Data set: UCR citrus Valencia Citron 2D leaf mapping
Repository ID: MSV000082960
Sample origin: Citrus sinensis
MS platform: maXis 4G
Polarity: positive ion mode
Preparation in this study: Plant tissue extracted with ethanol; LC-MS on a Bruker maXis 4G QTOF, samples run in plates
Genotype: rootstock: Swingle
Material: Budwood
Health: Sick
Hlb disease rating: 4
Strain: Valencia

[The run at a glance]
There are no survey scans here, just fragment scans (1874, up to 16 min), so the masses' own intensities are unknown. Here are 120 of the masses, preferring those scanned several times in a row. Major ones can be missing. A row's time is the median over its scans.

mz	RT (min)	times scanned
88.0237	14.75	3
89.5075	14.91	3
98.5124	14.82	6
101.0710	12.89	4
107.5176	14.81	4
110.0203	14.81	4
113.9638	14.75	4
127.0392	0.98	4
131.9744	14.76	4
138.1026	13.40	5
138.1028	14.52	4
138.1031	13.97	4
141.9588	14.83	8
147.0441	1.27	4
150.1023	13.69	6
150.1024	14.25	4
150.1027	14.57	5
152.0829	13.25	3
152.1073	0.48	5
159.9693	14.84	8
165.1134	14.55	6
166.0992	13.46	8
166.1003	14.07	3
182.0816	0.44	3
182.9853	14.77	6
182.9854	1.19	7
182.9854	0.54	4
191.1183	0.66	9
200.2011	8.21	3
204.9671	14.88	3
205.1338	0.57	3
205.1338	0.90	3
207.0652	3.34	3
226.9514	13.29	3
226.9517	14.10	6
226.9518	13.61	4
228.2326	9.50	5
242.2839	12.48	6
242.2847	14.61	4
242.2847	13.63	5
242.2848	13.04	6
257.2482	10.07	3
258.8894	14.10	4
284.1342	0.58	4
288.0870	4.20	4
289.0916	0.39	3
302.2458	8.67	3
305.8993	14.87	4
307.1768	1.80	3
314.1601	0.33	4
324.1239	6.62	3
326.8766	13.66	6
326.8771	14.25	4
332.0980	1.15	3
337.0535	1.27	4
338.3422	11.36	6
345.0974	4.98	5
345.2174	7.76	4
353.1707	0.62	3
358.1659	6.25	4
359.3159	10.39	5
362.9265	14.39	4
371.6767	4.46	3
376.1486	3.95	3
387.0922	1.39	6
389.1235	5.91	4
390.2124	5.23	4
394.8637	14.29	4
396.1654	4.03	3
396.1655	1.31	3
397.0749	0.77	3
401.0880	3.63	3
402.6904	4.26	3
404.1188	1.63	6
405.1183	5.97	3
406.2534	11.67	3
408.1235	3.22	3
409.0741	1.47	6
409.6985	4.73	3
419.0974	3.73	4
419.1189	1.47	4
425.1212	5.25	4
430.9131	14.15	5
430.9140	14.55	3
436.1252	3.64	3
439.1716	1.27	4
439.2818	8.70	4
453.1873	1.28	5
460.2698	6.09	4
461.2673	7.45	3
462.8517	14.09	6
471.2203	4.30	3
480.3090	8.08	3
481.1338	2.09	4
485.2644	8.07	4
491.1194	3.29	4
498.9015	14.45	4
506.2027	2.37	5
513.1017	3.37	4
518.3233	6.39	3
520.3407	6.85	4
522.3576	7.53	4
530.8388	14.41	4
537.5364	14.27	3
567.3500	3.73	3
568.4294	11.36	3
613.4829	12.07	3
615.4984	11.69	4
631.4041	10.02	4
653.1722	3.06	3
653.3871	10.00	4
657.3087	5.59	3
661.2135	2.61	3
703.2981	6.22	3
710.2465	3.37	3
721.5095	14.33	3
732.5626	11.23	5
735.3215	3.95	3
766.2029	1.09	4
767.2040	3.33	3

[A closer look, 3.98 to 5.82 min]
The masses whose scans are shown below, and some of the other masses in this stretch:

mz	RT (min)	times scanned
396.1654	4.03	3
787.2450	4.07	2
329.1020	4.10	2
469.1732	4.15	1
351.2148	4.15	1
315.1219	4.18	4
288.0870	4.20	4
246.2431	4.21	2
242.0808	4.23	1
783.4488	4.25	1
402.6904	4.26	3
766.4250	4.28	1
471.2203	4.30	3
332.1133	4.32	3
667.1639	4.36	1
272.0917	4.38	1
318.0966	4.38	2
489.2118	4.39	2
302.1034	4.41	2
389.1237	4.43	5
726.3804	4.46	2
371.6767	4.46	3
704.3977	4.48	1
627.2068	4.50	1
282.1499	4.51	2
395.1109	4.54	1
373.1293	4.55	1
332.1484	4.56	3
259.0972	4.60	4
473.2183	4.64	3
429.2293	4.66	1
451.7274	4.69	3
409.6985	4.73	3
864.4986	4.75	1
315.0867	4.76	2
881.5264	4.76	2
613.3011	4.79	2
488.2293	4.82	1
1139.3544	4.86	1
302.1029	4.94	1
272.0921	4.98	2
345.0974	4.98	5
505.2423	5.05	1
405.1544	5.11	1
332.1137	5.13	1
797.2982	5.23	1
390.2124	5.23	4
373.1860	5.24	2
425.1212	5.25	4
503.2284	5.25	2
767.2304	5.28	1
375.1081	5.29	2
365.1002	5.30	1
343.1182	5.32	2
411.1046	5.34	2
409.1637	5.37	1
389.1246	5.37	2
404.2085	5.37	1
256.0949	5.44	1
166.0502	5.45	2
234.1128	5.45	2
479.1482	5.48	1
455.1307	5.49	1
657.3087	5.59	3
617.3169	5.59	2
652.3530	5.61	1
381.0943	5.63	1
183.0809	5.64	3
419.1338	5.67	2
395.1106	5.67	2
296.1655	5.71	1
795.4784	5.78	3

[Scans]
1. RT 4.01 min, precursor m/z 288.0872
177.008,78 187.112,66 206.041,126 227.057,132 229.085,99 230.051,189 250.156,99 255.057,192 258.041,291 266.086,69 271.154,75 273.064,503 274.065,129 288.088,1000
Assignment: Likely formula C15H13NO5 ([M+H]+, ion C15H14NO5+).

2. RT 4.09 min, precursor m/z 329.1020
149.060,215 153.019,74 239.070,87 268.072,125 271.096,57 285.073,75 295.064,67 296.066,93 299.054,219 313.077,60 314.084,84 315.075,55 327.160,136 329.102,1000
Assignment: Likely formula C18H16O6 ([M+H]+, ion C18H17O6+).

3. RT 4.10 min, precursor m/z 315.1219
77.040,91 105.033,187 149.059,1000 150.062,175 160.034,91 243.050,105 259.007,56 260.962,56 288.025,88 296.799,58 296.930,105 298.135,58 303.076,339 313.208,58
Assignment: Tentative composition C18H19O5+. This scan alone may not settle the call. (p = 0.77).
Peak assignments: 149.059 C9H9O2+

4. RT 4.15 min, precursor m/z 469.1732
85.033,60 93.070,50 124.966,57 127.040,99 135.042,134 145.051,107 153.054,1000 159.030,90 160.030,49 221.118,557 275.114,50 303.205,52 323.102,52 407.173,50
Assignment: Low-mass fragments fit 145.051 C7H5N4+, 127.040 C6H7O3+, 93.070 C7H9+.

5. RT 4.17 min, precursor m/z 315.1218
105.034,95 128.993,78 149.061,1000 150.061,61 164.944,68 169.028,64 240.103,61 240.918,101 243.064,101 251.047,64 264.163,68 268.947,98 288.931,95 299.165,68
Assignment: Ion formula C18H19O5+; adduct and structure open. This scan alone may not settle the call.

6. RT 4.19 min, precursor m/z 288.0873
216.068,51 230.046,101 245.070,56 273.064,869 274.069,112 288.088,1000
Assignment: Likely formula C15H13NO5 ([M+H]+, ion C15H14NO5+). This scan alone may not settle the call. (p = 0.77).
Peak assignments: 273.064 C14H11NO5+•; 288.088 C15H14NO5+ precursor

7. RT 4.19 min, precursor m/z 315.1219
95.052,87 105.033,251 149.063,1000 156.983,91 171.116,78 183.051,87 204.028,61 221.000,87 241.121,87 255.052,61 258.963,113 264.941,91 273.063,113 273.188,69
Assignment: Ion formula C18H19O5+; adduct and structure open. This scan alone may not settle the call. Much of the strong signal is not assigned to this ion.

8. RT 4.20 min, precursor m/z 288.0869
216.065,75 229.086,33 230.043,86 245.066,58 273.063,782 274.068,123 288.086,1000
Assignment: Likely formula C15H13NO5 ([M+H]+, ion C15H14NO5+). This scan alone may not settle the call. (p = 0.77).
Peak assignments: 216.065 C12H10NO3+; 229.086 C14H13O3+; 273.063 C14H11NO5+•; 288.086 C15H14NO5+ precursor

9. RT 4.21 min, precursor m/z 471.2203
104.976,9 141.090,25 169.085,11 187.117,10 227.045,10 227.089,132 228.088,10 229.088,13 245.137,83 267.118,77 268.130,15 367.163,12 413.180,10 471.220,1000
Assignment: Tentative composition C21H36NaO10+. This scan alone may not settle the call. (p = 0.85).
Peak assignments: 169.085 C9H13O3+; 227.089 C9H16NaO5+; 245.137 C10H22NaO5+; 268.130 C14H20O5+•; 471.220 C21H36NaO10+ precursor

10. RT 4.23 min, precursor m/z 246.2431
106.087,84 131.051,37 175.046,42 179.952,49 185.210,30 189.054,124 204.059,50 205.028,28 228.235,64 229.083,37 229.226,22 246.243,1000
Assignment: Ion formula C14H32NO2+; adduct and structure open.

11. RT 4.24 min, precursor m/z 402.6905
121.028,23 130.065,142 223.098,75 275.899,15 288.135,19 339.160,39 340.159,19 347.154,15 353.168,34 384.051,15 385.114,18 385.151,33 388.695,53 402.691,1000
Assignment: Low-mass fragments fit 130.065 C9H8N+. Commonly read as 130.065 (indole methylene), though other structures fit.

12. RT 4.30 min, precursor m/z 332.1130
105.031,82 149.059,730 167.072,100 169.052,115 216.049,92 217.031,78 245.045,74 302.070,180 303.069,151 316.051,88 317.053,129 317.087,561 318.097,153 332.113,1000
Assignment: Tentative composition C17H18NO6+.

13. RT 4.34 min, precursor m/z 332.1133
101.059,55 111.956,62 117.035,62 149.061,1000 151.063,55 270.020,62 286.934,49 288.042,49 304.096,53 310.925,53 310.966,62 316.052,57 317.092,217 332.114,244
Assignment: Tentative composition C17H18NO6+. (p = 0.69).
Peak assignments: 101.059 C5H9O2+; 149.061 C9H9O2+; 332.114 C17H18NO6+ precursor

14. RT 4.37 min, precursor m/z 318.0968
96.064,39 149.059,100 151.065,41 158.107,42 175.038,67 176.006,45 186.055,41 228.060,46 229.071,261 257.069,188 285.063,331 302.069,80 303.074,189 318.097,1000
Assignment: Likely formula C16H15NO6 ([M+H]+, ion C16H16NO6+). This scan alone may not settle the call. (p = 0.92).
Peak assignments: 186.055 C11H8NO2+; 229.071 C10H13O6+; 257.069 C14H11NO4+•; 285.063 C15H11NO5+•; 303.074 C15H13NO6+•; 318.097 C16H16NO6+ precursor

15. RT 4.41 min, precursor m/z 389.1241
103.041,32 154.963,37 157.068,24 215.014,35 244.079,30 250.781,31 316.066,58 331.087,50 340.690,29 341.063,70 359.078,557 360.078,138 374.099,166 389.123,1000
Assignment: Likely formula C20H20O8 ([M+H]+, ion C20H21O8+). (p = 0.85). Likely class: Flavonoids.
Peak assignments: 359.078 C18H15O8+; 374.099 C19H18O8+•; 389.123 C20H21O8+ precursor

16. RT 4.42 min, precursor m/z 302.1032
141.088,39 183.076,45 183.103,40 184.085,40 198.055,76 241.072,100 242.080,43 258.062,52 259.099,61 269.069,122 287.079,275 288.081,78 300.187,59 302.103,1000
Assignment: Ion formula C16H16NO5+; adduct and structure open.

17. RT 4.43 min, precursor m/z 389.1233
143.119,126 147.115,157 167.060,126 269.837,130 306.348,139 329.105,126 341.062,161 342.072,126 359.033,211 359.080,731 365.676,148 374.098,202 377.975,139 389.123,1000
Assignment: Tentative composition C20H21O8+.

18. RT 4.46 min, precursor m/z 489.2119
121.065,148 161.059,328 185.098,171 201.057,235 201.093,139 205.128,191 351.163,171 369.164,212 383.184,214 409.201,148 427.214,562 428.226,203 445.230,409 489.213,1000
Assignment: Ion formula C26H33O9+; adduct and structure open. This scan alone may not settle the call.

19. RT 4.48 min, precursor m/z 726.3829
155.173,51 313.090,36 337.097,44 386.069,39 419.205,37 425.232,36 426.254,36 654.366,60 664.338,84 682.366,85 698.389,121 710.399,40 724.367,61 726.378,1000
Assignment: Tentative composition C34H53N7NaO9+. Another ion of the same compound would help confirm this. (p = 0.65).
Peak assignments: 682.366 C33H51N6NaO8+•; 698.389 C33H53N7NaO8+; 726.378 C34H53N7NaO9+ precursor

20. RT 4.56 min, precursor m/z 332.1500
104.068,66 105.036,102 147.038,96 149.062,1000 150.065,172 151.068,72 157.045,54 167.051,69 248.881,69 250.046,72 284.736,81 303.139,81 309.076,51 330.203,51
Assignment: Ion formula C18H22NO5+; adduct and structure open. This scan alone may not settle the call. Much of the strong signal is not assigned to this ion.

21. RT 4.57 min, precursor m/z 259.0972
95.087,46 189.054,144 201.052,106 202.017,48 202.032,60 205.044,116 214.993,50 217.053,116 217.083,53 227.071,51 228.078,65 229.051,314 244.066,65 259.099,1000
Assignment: Mass differences fit CH4O to 227.071.

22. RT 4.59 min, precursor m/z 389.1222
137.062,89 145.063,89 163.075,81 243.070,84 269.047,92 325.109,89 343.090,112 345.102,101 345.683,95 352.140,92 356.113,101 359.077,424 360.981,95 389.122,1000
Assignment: Ion formula C20H21O8+; adduct and structure open. This scan alone may not settle the call.

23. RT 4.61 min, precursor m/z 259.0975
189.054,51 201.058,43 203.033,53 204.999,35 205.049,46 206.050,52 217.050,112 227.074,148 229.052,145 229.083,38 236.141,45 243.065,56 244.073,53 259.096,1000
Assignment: Ion formula C15H15O4+; adduct and structure open.

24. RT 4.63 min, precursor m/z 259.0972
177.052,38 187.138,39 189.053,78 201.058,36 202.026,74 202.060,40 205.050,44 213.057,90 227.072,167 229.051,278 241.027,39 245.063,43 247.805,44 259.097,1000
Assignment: Likely formula C15H14O4 ([M+H]+, ion C15H15O4+).

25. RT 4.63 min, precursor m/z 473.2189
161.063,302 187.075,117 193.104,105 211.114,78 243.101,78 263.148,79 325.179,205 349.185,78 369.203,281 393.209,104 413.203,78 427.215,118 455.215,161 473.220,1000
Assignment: Tentative composition C26H33O8+. This scan alone may not settle the call.

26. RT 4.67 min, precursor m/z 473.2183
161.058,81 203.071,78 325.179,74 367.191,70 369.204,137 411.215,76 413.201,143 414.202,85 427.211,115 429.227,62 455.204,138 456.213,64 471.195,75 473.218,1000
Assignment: Tentative composition C26H33O8+.

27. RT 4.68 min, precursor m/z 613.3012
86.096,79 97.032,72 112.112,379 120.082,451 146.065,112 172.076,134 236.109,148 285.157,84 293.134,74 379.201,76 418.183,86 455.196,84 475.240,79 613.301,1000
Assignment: Tentative composition C35H41N4O6+. This scan alone may not settle the call.

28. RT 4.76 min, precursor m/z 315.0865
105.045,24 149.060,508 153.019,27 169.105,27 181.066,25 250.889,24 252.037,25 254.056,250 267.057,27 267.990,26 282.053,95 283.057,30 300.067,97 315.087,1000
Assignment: Ion formula C17H15O6+; adduct and structure open. (p = 0.99).
Peak assignments: 149.060 C9H9O2+; 153.019 C7H5O4+; 181.066 C13H9O+; 282.053 C16H10O5+•; 315.087 C17H15O6+ precursor

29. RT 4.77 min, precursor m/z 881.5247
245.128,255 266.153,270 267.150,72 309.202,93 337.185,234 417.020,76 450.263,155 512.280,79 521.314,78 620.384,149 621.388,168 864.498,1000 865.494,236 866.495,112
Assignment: Mass differences fit NH3 to 864.498.

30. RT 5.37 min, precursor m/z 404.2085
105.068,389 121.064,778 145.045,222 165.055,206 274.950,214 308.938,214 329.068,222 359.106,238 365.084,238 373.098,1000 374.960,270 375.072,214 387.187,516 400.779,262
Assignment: Tentative composition C22H30NO6+. This scan alone may not settle the call.

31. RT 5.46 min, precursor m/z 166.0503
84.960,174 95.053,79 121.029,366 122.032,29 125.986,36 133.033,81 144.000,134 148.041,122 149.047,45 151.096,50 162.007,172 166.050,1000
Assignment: Tentative composition C8H8NO3+.

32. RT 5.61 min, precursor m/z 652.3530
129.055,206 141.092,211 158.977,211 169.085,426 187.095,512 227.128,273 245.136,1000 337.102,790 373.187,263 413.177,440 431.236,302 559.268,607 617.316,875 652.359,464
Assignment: Mass differences fit H2O + NH3 to 617.316. Low-mass fragments fit 129.055 C6H9O3+.

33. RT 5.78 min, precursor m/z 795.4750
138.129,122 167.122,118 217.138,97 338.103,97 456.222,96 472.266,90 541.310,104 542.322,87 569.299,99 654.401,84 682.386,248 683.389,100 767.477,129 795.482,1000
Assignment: Tentatively CC(C)CC1N=C(O)C(CC(C)C)N=C(O)C(CC(C)C)N=C(O)CN=C(O)CN=C(O)C(Cc2ccccc2)N=C(O)C2CCCN2C(=O)C2CCCN2C1=O or a related isomer (C41H62N8O8, [M+H]+). (p = 0.60). Likely class: Carboxylic acids and derivatives.
Peak assignments: 456.222 C18H30N7O7+; 569.299 C30H41N4O7+; 682.386 C39H50N6O5+•; 795.482 C41H63N8O8+ precursor

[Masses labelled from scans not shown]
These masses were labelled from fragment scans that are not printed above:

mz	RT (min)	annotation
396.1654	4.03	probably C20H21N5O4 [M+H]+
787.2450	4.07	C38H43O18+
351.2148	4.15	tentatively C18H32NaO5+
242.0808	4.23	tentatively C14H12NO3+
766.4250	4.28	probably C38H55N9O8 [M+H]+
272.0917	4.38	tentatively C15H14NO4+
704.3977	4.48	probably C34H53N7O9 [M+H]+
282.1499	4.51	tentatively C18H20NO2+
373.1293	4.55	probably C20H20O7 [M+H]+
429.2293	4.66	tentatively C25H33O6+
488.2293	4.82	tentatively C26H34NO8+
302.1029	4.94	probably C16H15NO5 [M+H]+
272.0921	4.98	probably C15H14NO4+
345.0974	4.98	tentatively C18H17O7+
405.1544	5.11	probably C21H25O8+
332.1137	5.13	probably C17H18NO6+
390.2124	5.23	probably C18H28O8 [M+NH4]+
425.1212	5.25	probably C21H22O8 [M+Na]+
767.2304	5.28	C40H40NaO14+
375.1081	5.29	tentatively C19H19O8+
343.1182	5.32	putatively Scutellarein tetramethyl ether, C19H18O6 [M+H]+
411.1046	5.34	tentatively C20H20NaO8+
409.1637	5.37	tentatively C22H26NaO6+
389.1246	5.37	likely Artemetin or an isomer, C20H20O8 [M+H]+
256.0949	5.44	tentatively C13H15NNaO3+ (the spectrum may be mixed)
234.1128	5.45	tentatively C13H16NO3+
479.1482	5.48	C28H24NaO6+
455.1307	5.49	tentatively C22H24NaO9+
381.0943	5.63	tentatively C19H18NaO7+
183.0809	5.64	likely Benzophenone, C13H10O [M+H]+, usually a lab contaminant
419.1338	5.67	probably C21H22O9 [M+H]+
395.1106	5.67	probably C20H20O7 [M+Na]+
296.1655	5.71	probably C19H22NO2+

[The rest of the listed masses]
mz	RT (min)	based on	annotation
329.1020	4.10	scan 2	probably C18H16O6 [M+H]+
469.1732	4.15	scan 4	not assigned
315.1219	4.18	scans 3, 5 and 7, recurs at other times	tentatively C18H19O5+ (perhaps background, or a peak's tail)
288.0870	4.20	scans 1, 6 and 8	probably C15H13NO5 [M+H]+
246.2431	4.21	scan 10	probably C14H32NO2+
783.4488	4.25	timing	probably [M+NH4]+ of the molecule that gives 766.4250 (C38H55N9O8)
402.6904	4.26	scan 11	not assigned
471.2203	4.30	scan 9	tentatively C21H36NaO10+
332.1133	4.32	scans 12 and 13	tentatively C17H18NO6+
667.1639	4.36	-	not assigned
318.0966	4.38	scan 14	probably C16H15NO6 [M+H]+
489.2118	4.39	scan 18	probably C26H33O9+
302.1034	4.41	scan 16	probably C16H16NO5+
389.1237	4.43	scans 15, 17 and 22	probably C20H20O8 [M+H]+
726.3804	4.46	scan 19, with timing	probably [M+Na]+ of the molecule that gives 704.3977 (C34H53N7O9)
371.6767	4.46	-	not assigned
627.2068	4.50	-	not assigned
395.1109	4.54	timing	probably [M+Na]+ of the molecule that gives 373.1293 (C20H20O7)
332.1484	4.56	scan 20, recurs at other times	probably C18H22NO5+ (the spectrum may be mixed) (perhaps background, or a peak's tail)
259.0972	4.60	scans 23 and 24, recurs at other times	probably C15H14O4 [M+H]+ (perhaps background, or a peak's tail)
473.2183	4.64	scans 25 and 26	tentatively C26H33O8+
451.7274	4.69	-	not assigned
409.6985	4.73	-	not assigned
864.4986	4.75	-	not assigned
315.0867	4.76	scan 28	C17H15O6+
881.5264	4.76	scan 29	not assigned
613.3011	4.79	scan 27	tentatively C35H41N4O6+
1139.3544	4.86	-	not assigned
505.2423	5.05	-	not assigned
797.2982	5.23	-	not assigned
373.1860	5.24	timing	probably [M+H]+ of the molecule that gives 390.2124 (C18H28O8)
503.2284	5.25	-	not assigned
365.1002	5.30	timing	probably [M+Na]+ of the molecule that gives 343.1182 (putatively Scutellarein tetramethyl ether)
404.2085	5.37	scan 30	tentatively C22H30NO6+
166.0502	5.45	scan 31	tentatively C8H8NO3+
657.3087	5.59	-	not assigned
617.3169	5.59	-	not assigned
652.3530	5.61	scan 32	not assigned
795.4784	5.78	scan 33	tentatively CC(C)CC1N=C(O)C(CC(C)C)N=C(O)C(CC(C)C)N=C(O)CN=C(O)CN=C(O)C(Cc2ccccc2)N=C(O)C2CCCN2C(=O)C2CCCN2C1=O or an isomer, C41H62N8O8 [M+H]+

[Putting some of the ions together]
- At 4.28 min, 2 masses probably come from one molecule, C38H55N9O8: 766.4250 [M+H]+ and 783.4488 [M+NH4]+.
- At 4.48 min, 2 masses probably come from one molecule, C34H53N7O9: 704.3977 [M+H]+ and 726.3804 [M+Na]+.
- At 4.55 min, 2 masses probably come from one molecule, C20H20O7: 373.1293 [M+H]+ and 395.1109 [M+Na]+.
- At 5.23 min, 2 masses probably come from one molecule, C18H28O8: 390.2124 [M+NH4]+ and 373.1860 [M+H]+.
- At 5.32 min, 2 masses probably come from one molecule, putatively Scutellarein tetramethyl ether (C19H18O6): 343.1182 [M+H]+ and 365.1002 [M+Na]+.